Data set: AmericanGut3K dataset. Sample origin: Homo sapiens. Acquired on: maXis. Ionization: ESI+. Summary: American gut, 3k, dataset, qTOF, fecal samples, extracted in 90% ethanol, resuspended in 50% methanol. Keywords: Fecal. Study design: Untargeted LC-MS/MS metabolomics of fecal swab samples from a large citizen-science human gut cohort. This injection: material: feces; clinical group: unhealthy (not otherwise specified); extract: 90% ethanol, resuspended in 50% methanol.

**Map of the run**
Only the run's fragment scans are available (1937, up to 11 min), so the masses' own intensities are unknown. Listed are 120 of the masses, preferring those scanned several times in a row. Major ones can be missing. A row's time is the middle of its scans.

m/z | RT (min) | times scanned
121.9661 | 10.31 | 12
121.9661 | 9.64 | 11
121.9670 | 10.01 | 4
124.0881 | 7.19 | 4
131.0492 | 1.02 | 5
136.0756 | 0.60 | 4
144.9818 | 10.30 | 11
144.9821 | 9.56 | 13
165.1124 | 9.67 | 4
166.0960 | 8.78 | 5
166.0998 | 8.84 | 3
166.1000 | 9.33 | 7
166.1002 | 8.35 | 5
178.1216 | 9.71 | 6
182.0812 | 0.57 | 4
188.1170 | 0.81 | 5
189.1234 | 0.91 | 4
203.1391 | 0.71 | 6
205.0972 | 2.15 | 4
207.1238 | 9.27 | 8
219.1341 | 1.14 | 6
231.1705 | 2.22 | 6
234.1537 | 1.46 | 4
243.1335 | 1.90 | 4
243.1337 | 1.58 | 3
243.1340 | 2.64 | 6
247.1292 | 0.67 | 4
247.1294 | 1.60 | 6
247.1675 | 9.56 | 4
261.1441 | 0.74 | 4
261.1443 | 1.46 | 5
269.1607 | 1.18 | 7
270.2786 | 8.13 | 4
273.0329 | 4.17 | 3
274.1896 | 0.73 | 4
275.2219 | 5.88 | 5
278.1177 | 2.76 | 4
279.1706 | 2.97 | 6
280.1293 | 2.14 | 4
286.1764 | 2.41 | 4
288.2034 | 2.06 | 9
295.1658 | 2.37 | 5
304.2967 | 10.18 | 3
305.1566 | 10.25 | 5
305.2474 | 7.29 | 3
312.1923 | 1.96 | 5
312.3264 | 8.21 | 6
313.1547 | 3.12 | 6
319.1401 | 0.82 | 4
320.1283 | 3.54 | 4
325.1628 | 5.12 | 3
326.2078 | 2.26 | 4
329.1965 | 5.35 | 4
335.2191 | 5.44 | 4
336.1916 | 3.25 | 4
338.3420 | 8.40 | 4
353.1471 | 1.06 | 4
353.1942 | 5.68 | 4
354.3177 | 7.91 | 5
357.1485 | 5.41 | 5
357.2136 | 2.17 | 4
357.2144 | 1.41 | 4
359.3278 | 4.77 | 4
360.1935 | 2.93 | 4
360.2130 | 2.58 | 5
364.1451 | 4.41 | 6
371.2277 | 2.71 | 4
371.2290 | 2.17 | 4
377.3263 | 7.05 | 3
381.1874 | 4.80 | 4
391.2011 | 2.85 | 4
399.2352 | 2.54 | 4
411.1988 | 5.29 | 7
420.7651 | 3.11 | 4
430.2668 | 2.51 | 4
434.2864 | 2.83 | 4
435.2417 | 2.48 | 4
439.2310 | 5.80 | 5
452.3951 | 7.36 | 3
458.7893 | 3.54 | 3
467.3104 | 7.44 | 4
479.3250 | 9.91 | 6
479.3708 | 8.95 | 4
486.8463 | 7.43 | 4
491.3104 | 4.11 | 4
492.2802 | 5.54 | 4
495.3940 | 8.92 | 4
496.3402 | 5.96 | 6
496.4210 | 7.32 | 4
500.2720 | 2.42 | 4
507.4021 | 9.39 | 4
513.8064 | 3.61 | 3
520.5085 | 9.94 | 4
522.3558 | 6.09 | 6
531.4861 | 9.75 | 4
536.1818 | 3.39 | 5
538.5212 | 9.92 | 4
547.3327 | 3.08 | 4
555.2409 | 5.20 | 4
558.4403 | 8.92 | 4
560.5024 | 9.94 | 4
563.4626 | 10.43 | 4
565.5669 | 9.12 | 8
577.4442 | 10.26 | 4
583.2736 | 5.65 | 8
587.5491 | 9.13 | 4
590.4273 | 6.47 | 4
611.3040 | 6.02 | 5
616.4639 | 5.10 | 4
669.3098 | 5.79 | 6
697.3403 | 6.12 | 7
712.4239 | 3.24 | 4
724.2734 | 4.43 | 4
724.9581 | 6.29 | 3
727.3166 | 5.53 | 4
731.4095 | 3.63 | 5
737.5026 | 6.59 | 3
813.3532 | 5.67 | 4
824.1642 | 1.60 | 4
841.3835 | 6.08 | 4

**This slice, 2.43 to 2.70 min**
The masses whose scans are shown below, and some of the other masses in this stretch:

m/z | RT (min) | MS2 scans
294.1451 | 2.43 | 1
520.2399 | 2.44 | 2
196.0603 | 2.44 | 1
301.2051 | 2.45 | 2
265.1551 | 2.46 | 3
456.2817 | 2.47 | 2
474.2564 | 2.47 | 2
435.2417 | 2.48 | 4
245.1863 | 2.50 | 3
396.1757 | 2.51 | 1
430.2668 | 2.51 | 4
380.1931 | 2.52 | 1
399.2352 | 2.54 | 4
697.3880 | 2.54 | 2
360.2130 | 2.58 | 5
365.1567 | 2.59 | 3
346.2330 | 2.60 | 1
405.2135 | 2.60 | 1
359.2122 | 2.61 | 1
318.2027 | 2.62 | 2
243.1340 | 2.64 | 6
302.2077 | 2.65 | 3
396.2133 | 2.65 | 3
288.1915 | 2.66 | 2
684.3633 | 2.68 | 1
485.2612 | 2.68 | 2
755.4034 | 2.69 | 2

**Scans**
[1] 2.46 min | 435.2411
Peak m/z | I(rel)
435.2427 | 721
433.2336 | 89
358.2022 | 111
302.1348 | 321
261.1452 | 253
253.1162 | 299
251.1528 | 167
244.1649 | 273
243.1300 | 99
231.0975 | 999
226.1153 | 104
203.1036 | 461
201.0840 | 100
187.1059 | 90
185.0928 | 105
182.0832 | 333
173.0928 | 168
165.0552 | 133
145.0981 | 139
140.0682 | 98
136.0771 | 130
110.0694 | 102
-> No formula scored well. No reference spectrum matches.

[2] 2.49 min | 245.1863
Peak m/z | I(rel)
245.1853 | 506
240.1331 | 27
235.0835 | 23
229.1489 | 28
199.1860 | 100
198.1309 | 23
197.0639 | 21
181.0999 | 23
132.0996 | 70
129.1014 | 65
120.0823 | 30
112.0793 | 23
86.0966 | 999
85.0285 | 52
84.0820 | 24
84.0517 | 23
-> C12H25N2O3+; most likely C12H24N2O3 as [M+H]+. No structure assigned. (p = 0.84). Class: Carboxylic acids and derivatives. This scan alone may not settle the call.
Fragment ions:
- 245.1853 = C12H25N2O3+ precursor
- 129.1014 = C6H13N2O+
- 86.0966 = C5H12N+
- 85.0285 = C4H5O2+
Possible structures for C12H24N2O3 [M+H]+ (probability):
- 0.24 Leucylleucine, CC(C)CC(N)C(=O)NC(CC(C)C)C(=O)O
- 0.07 H-Leu-Ile-OH, CCC(C)C(NC(=O)C(N)CC(C)C)C(=O)O
- 0.05 H-Ile-Leu-OH, CCC(C)C(N)C(=O)NC(CC(C)C)C(=O)O
- 0.64 other

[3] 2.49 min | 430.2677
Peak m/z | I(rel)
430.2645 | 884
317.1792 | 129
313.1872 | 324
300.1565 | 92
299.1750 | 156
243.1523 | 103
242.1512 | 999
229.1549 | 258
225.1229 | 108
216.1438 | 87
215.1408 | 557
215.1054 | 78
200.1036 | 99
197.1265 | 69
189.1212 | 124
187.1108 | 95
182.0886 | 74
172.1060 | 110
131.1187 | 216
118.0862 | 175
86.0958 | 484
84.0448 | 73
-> Tentative composition C19H36N5O6+. This scan alone may not settle the call. (p = 0.86).
Fragment ions:
- 430.2645 = C19H36N5O6+ precursor
- 313.1872 = C14H25N4O4+
- 300.1565 = C13H22N3O5+
- 299.1750 = C18H23N2O2+
- 242.1512 = C11H20N3O3+
- 229.1549 = C11H21N2O3+
- 225.1229 = C11H17N2O3+
- 215.1408 = C13H17N3+•
- 200.1036 = C8H14N3O3+
- 131.1187 = C6H15N2O+
- 118.0862 = C5H12NO2+
- 86.0958 = C5H12N+
- 84.0448 = C4H6NO+

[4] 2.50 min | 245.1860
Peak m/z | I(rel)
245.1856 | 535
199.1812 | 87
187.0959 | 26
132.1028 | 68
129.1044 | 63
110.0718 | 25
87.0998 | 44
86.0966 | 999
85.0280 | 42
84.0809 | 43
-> Tentatively Leucylleucine, CC(C)CC(N)C(=O)NC(CC(C)C)C(=O)O or a related isomer (C12H24N2O3, [M+H]+). (p = 0.54). Class: Carboxylic acids and derivatives.
Fragment ions:
- 245.1856 = C12H25N2O3+ precursor
- 199.1812 = C11H23N2O+ (loss of CH2O2)
- 132.1028 = C6H14NO2+
- 86.0966 = C5H12N+
- 85.0280 = C4H5O2+
- 84.0809 = C5H10N+

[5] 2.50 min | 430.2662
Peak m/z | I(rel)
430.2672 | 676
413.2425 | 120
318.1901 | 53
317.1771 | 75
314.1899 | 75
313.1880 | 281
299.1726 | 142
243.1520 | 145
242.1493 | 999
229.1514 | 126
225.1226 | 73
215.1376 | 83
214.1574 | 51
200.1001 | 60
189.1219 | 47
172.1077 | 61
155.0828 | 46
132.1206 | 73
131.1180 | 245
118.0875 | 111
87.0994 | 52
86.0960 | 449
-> Tentative composition C19H36N5O6+. This scan alone may not settle the call. (p = 0.86).
Fragment ions:
- 430.2672 = C19H36N5O6+ precursor
- 413.2425 = C19H33N4O6+ (loss of NH3)
- 313.1880 = C14H25N4O4+
- 299.1726 = C13H23N4O4+
- 242.1493 = C11H20N3O3+
- 225.1226 = C11H17N2O3+
- 172.1077 = C7H14N3O2+
- 131.1180 = C6H15N2O+
- 86.0960 = C5H12N+

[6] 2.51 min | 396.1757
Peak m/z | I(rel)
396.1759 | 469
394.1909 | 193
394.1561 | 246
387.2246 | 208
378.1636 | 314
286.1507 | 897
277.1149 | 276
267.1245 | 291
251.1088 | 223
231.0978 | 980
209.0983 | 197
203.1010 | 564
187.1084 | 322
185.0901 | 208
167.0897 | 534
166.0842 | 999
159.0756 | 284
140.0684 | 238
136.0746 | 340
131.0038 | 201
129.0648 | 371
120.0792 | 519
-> No formula scored well. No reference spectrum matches.

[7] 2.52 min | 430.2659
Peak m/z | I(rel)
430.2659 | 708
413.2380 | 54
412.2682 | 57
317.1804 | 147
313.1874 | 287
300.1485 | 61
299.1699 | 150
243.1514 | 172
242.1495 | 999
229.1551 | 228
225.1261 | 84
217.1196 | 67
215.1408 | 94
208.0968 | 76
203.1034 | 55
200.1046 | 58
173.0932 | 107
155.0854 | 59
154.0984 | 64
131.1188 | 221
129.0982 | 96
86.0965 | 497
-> Tentative composition C19H36N5O6+. (p = 0.88).
Fragment ions:
- 430.2659 = C19H36N5O6+ precursor
- 413.2380 = C19H33N4O6+ (loss of NH3)
- 317.1804 = C13H25N4O5+
- 313.1874 = C14H25N4O4+
- 299.1699 = C13H23N4O4+
- 242.1495 = C11H20N3O3+
- 229.1551 = C11H21N2O3+
- 217.1196 = C9H17N2O4+
- 208.0968 = C11H14NO3+
- 203.1034 = C8H15N2O4+
- 173.0932 = C7H13N2O3+
- 155.0854 = C12H11+
- 154.0984 = C7H12N3O+
- 131.1188 = C6H15N2O+
- 86.0965 = C5H12N+

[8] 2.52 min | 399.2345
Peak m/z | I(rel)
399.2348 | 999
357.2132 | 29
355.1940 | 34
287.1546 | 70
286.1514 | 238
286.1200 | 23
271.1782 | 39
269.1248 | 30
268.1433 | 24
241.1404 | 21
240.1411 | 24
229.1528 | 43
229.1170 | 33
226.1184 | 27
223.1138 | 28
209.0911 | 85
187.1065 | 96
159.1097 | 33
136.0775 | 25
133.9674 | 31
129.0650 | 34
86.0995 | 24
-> No formula scored well. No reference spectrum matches.

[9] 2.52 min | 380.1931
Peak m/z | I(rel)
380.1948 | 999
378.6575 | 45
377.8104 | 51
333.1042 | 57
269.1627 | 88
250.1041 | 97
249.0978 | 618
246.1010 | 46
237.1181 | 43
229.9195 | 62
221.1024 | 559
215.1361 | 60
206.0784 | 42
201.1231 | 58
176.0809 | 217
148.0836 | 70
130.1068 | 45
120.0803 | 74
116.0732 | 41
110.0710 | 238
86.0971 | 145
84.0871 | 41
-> C17H26N5O5+; most likely C17H25N5O5 as [M+H]+. No structure assigned. (p = 0.84). Class: Polypeptides.
Fragment ions:
- 380.1948 = C17H26N5O5+ precursor
- 249.0978 = C11H13N4O3+
- 237.1181 = C7H17N4O5+
- 221.1024 = C10H13N4O2+
- 206.0784 = C6H12N3O5+
- 201.1231 = C9H17N2O3+
- 120.0803 = C8H10N+
- 110.0710 = C5H8N3+
- 86.0971 = C5H12N+
Possible structures (probability):
- 0.08 CCC(C)C(NC(=O)C(Cc1cnc[nH]1)NC(=O)C1CCC(=O)N1)C(=O)O as [M+H]+ (in silico)
- 0.07 CC(C)CC(NC(=O)C(Cc1cnc[nH]1)NC(=O)C1CCC(=O)N1)C(=O)O as [M+H]+ (in silico)
- 0.05 CCC(C)C(NC(=O)C(Cc1cnc[nH]1)NC(=O)C(N)CCC(=O)O)C(=O)O as [M+H-H2O]+
- 0.80 other

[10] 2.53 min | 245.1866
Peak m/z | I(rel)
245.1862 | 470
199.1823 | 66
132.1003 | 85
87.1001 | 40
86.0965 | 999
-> Tentatively Leucylleucine, CC(C)CC(N)C(=O)NC(CC(C)C)C(=O)O or a related isomer (C12H24N2O3, [M+H]+). (p = 0.56). Class: Carboxylic acids and derivatives.
Fragment ions:
- 245.1862 = C12H25N2O3+ precursor
- 86.0965 = C5H12N+

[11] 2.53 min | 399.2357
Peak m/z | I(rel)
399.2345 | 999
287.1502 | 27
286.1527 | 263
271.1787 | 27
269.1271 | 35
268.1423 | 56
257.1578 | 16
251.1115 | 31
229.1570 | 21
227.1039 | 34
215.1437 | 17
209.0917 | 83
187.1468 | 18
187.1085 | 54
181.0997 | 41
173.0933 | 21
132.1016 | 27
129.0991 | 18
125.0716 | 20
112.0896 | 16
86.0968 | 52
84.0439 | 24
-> Small ions: 125.0716 C6H9N2O+, 86.0968 C5H12N+, 84.0439 C4H6NO+. No formula scored well. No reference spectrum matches.

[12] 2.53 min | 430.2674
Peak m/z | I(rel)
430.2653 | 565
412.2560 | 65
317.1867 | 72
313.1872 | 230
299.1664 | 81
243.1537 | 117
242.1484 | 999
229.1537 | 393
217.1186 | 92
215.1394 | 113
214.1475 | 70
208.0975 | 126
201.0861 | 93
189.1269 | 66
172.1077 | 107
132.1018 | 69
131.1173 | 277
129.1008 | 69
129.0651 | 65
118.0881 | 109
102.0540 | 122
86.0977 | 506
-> Tentative composition C19H36N5O6+. This scan alone may not settle the call.

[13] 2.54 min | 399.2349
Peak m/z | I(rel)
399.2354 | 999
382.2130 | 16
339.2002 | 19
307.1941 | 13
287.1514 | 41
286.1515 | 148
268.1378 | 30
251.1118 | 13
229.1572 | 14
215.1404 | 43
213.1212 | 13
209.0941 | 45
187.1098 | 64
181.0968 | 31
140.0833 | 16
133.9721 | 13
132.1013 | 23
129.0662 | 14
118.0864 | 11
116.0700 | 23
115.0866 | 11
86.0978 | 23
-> Small ions: 118.0864 C5H12NO2+, 116.0700 C5H10NO2+, 115.0866 C5H11N2O+. No formula scored well. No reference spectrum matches.

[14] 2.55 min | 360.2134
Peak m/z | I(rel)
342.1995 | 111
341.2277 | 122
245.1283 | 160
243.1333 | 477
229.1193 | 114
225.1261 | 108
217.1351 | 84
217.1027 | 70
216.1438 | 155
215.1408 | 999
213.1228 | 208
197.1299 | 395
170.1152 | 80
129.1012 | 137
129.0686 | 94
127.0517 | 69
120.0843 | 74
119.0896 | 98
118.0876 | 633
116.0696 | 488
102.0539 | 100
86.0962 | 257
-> C16H30N3O6+; most likely C16H29N3O6 as [M+H]+. No structure assigned. (p = 0.77).
Fragment ions:
- 245.1283 = C14H17N2O2+
- 243.1333 = C11H19N2O4+
- 229.1193 = C10H17N2O4+
- 225.1261 = C14H15N3+•
- 217.1351 = C13H17N2O+
- 215.1408 = C13H17N3+•
- 213.1228 = C10H17N2O3+
- 197.1299 = C10H17N2O2+
- 86.0962 = C5H12N+
Possible structures for C16H29N3O6 [M+H]+ (probability):
- 0.14 Leu-Glu-Val, CC(C)CC(N)C(=O)NC(CCC(=O)O)C(=O)NC(C(=O)O)C(C)C
- 0.11 Ile-Glu-Val, CCC(C)C(N)C(=O)NC(CCC(=O)O)C(=O)NC(C(=O)O)C(C)C
- 0.09 Glu-Ile-Val, CCC(C)C(NC(=O)C(N)CCC(=O)O)C(=O)NC(C(=O)O)C(C)C
- 0.05 Glu-Leu-Val, CC(C)CC(NC(=O)C(N)CCC(=O)O)C(=O)NC(C(=O)O)C(C)C
- 0.61 other

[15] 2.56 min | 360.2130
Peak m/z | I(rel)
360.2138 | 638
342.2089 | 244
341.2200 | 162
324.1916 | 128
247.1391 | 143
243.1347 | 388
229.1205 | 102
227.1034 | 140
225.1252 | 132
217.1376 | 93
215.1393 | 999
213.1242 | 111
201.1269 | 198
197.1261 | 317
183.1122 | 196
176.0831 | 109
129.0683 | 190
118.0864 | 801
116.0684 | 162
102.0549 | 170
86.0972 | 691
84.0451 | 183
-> C16H30N3O6+; most likely C16H29N3O6 as [M+H]+. No structure assigned. (p = 0.94).
Fragment ions:
- 360.2138 = C16H30N3O6+ precursor
- 324.1916 = C16H26N3O4+ (loss of 2 H2O)
- 243.1347 = C11H19N2O4+
- 229.1205 = C13H15N3O+•
- 227.1034 = C10H15N2O4+
- 225.1252 = C14H15N3+•
- 215.1393 = C10H19N2O3+
- 213.1242 = C10H17N2O3+
- 201.1269 = C14H17O+
- 183.1122 = C9H15N2O2+
- 118.0864 = C5H12NO2+
- 102.0549 = C4H8NO2+
- 86.0972 = C5H12N+
- 84.0451 = C4H6NO+
Possible structures for C16H29N3O6 [M+H]+ (probability):
- 0.07 Glu-Leu-Val, CC(C)CC(NC(=O)C(N)CCC(=O)O)C(=O)NC(C(=O)O)C(C)C
- 0.06 Glu-Ile-Val, CCC(C)C(NC(=O)C(N)CCC(=O)O)C(=O)NC(C(=O)O)C(C)C
- 0.87 other

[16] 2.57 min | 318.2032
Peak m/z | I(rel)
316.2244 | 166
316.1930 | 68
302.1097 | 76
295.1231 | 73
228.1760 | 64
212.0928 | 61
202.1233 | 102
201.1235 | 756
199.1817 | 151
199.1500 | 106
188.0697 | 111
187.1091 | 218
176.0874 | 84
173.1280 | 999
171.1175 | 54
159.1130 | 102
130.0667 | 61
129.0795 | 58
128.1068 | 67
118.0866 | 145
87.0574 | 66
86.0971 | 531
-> C14H28N3O5+; most likely C14H27N3O5 as [M+H]+. No structure assigned. (p = 0.79). Class: Carboxylic acids and derivatives.
Fragment ions:
- 202.1233 = C13H16NO+
- 201.1235 = C9H17N2O3+
- 199.1817 = C11H23N2O+
- 187.1091 = C8H15N2O3+
- 173.1280 = C8H17N2O2+
- 171.1175 = C13H15+
- 159.1130 = C7H15N2O2+
- 128.1068 = C7H14NO+
- 118.0866 = C5H12NO2+
- 86.0971 = C5H12N+
Possible structures for C14H27N3O5 [M+H]+ (probability):
- 0.38 Ser-Ile-Val, CCC(C)C(NC(=O)C(N)CO)C(=O)NC(C(=O)O)C(C)C
- 0.15 Ser-Leu-Val, CC(C)CC(NC(=O)C(N)CO)C(=O)NC(C(=O)O)C(C)C
- 0.47 other

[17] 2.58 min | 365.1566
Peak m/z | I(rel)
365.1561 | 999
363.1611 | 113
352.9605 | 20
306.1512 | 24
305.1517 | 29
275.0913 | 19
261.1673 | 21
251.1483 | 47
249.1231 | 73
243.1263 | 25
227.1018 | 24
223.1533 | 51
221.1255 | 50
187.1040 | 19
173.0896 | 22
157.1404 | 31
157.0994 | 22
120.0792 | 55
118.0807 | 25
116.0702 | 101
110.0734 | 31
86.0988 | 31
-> Small ions: 116.0702 C5H10NO2+. No formula scored well. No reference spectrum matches.

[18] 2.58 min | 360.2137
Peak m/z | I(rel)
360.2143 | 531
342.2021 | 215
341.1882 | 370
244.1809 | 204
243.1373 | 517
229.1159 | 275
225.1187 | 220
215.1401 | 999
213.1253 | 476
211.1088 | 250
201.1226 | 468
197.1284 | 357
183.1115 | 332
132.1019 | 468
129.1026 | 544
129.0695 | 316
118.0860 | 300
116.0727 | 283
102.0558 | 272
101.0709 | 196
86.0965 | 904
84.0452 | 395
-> Tentative composition C16H30N3O6+. (p = 0.58).
Fragment ions:
- 360.2143 = C16H30N3O6+ precursor
- 342.2021 = C16H28N3O5+ (loss of H2O)
- 244.1809 = C15H22N3+
- 243.1373 = C14H17N3O+•
- 215.1401 = C10H19N2O3+
- 213.1253 = C13H15N3+•
- 211.1088 = C10H15N2O3+
- 201.1226 = C9H17N2O3+
- 197.1284 = C10H17N2O2+
- 132.1019 = C6H14NO2+
- 129.1026 = C6H13N2O+
- 129.0695 = C10H9+
- 118.0860 = C5H12NO2+
- 102.0558 = C4H8NO2+
- 101.0709 = C4H9N2O+
- 86.0965 = C5H12N+
- 84.0452 = C4H6NO+
Possible structures for C16H29N3O6 [M+H]+ (probability):
- 0.14 Leu-Glu-Val, CC(C)CC(N)C(=O)NC(CCC(=O)O)C(=O)NC(C(=O)O)C(C)C
- 0.07 Ile-Glu-Val, CCC(C)C(N)C(=O)NC(CCC(=O)O)C(=O)NC(C(=O)O)C(C)C
- 0.04 Glu-Ile-Val, CCC(C)C(NC(=O)C(N)CCC(=O)O)C(=O)NC(C(=O)O)C(C)C
- 0.75 other

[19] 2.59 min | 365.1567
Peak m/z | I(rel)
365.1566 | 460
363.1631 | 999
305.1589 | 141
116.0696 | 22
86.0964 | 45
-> Tentative composition C15H21N6O5+. The call may need more than this one scan. Some main peaks are unassigned, so the spectrum may be mixed.

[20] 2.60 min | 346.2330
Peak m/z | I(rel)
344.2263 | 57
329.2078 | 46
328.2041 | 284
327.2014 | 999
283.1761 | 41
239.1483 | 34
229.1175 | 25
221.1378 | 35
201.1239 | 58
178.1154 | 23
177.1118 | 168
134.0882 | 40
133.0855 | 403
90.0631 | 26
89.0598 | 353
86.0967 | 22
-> Tentative composition C16H32N3O5+. The call may need more than this one scan. Some main peaks are unassigned, so the spectrum may be mixed.

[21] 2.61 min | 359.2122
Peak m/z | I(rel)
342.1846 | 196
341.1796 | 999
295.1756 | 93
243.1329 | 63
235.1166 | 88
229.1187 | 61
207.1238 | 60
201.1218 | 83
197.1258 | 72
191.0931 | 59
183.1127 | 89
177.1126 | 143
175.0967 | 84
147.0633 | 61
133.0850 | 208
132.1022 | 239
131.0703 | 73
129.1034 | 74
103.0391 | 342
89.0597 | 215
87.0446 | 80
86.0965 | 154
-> Likely magnesium adduct ion: MgC17H35O4S+. (p = 0.81)

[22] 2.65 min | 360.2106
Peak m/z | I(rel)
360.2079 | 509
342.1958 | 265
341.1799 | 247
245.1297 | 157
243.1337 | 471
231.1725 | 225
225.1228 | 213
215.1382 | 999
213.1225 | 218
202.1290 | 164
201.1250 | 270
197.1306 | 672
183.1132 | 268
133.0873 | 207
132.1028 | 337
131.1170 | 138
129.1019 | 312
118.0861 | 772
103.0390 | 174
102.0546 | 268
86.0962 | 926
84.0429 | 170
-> Small ions: 132.1028 C6H14NO2+, 118.0861 C5H12NO2+, 103.0390 C4H7O3+, 102.0546 C4H8NO2+, 86.0962 C5H12N+. No formula scored well. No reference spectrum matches.

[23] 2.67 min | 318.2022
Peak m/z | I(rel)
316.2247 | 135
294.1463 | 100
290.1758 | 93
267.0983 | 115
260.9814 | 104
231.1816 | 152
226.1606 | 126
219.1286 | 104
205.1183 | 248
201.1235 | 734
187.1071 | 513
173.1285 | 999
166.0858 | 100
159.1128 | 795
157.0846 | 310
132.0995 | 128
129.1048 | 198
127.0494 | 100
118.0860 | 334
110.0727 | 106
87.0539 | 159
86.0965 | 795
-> Tentative formulas, best first: C14H28N3O5+ 0.80. Top candidate: [M+H]+ of C14H27N3O5. If C14H28N3O5+: peaks explained: 205.1183 C8H17N2O4+, 201.1235 C9H17N2O3+, 187.1071 C8H15N2O3+, 173.1285 C8H17N2O2+, 166.0858 C9H12NO2+, 159.1128 C7H15N2O2+, 127.0494 C5H7N2O2+, 118.0860 C5H12NO2+, 86.0965 C5H12N+. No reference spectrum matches.

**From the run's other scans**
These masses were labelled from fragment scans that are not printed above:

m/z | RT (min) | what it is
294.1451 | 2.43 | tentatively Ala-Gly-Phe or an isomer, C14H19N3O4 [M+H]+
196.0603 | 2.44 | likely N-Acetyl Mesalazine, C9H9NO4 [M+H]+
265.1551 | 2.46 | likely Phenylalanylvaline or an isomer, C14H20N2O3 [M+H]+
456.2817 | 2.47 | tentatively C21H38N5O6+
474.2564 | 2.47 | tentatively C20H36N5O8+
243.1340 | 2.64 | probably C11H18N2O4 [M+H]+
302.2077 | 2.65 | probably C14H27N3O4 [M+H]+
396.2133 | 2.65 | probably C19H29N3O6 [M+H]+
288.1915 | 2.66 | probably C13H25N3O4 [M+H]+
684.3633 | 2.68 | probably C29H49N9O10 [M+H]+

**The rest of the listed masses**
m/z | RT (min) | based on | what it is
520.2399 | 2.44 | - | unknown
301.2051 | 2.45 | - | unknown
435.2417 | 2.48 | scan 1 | unknown
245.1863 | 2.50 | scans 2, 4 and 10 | tentatively Leucylleucine or an isomer, C12H24N2O3 [M+H]+
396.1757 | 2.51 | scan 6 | unknown
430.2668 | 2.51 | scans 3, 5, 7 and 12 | tentatively C19H36N5O6+
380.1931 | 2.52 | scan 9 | probably C17H25N5O5 [M+H]+
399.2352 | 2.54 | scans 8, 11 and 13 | unknown
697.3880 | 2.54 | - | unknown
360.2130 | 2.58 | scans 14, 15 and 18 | probably C16H29N3O6 [M+H]+
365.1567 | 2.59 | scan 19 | tentatively C15H21N6O5+ (the spectrum may be mixed)
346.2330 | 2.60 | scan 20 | tentatively C16H32N3O5+ (the spectrum may be mixed)
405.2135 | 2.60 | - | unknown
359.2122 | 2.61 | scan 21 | probably a magnesium adduct ion
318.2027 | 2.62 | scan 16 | probably C14H27N3O5 [M+H]+
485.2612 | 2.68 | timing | probably [2M+H]+ of the molecule that gives 243.1340 (C11H18N2O4)
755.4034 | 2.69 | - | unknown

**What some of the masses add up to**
- At 2.64 min, 2 masses probably come from one molecule, C11H18N2O4: 243.1340 [M+H]+ and 485.2612 [2M+H]+.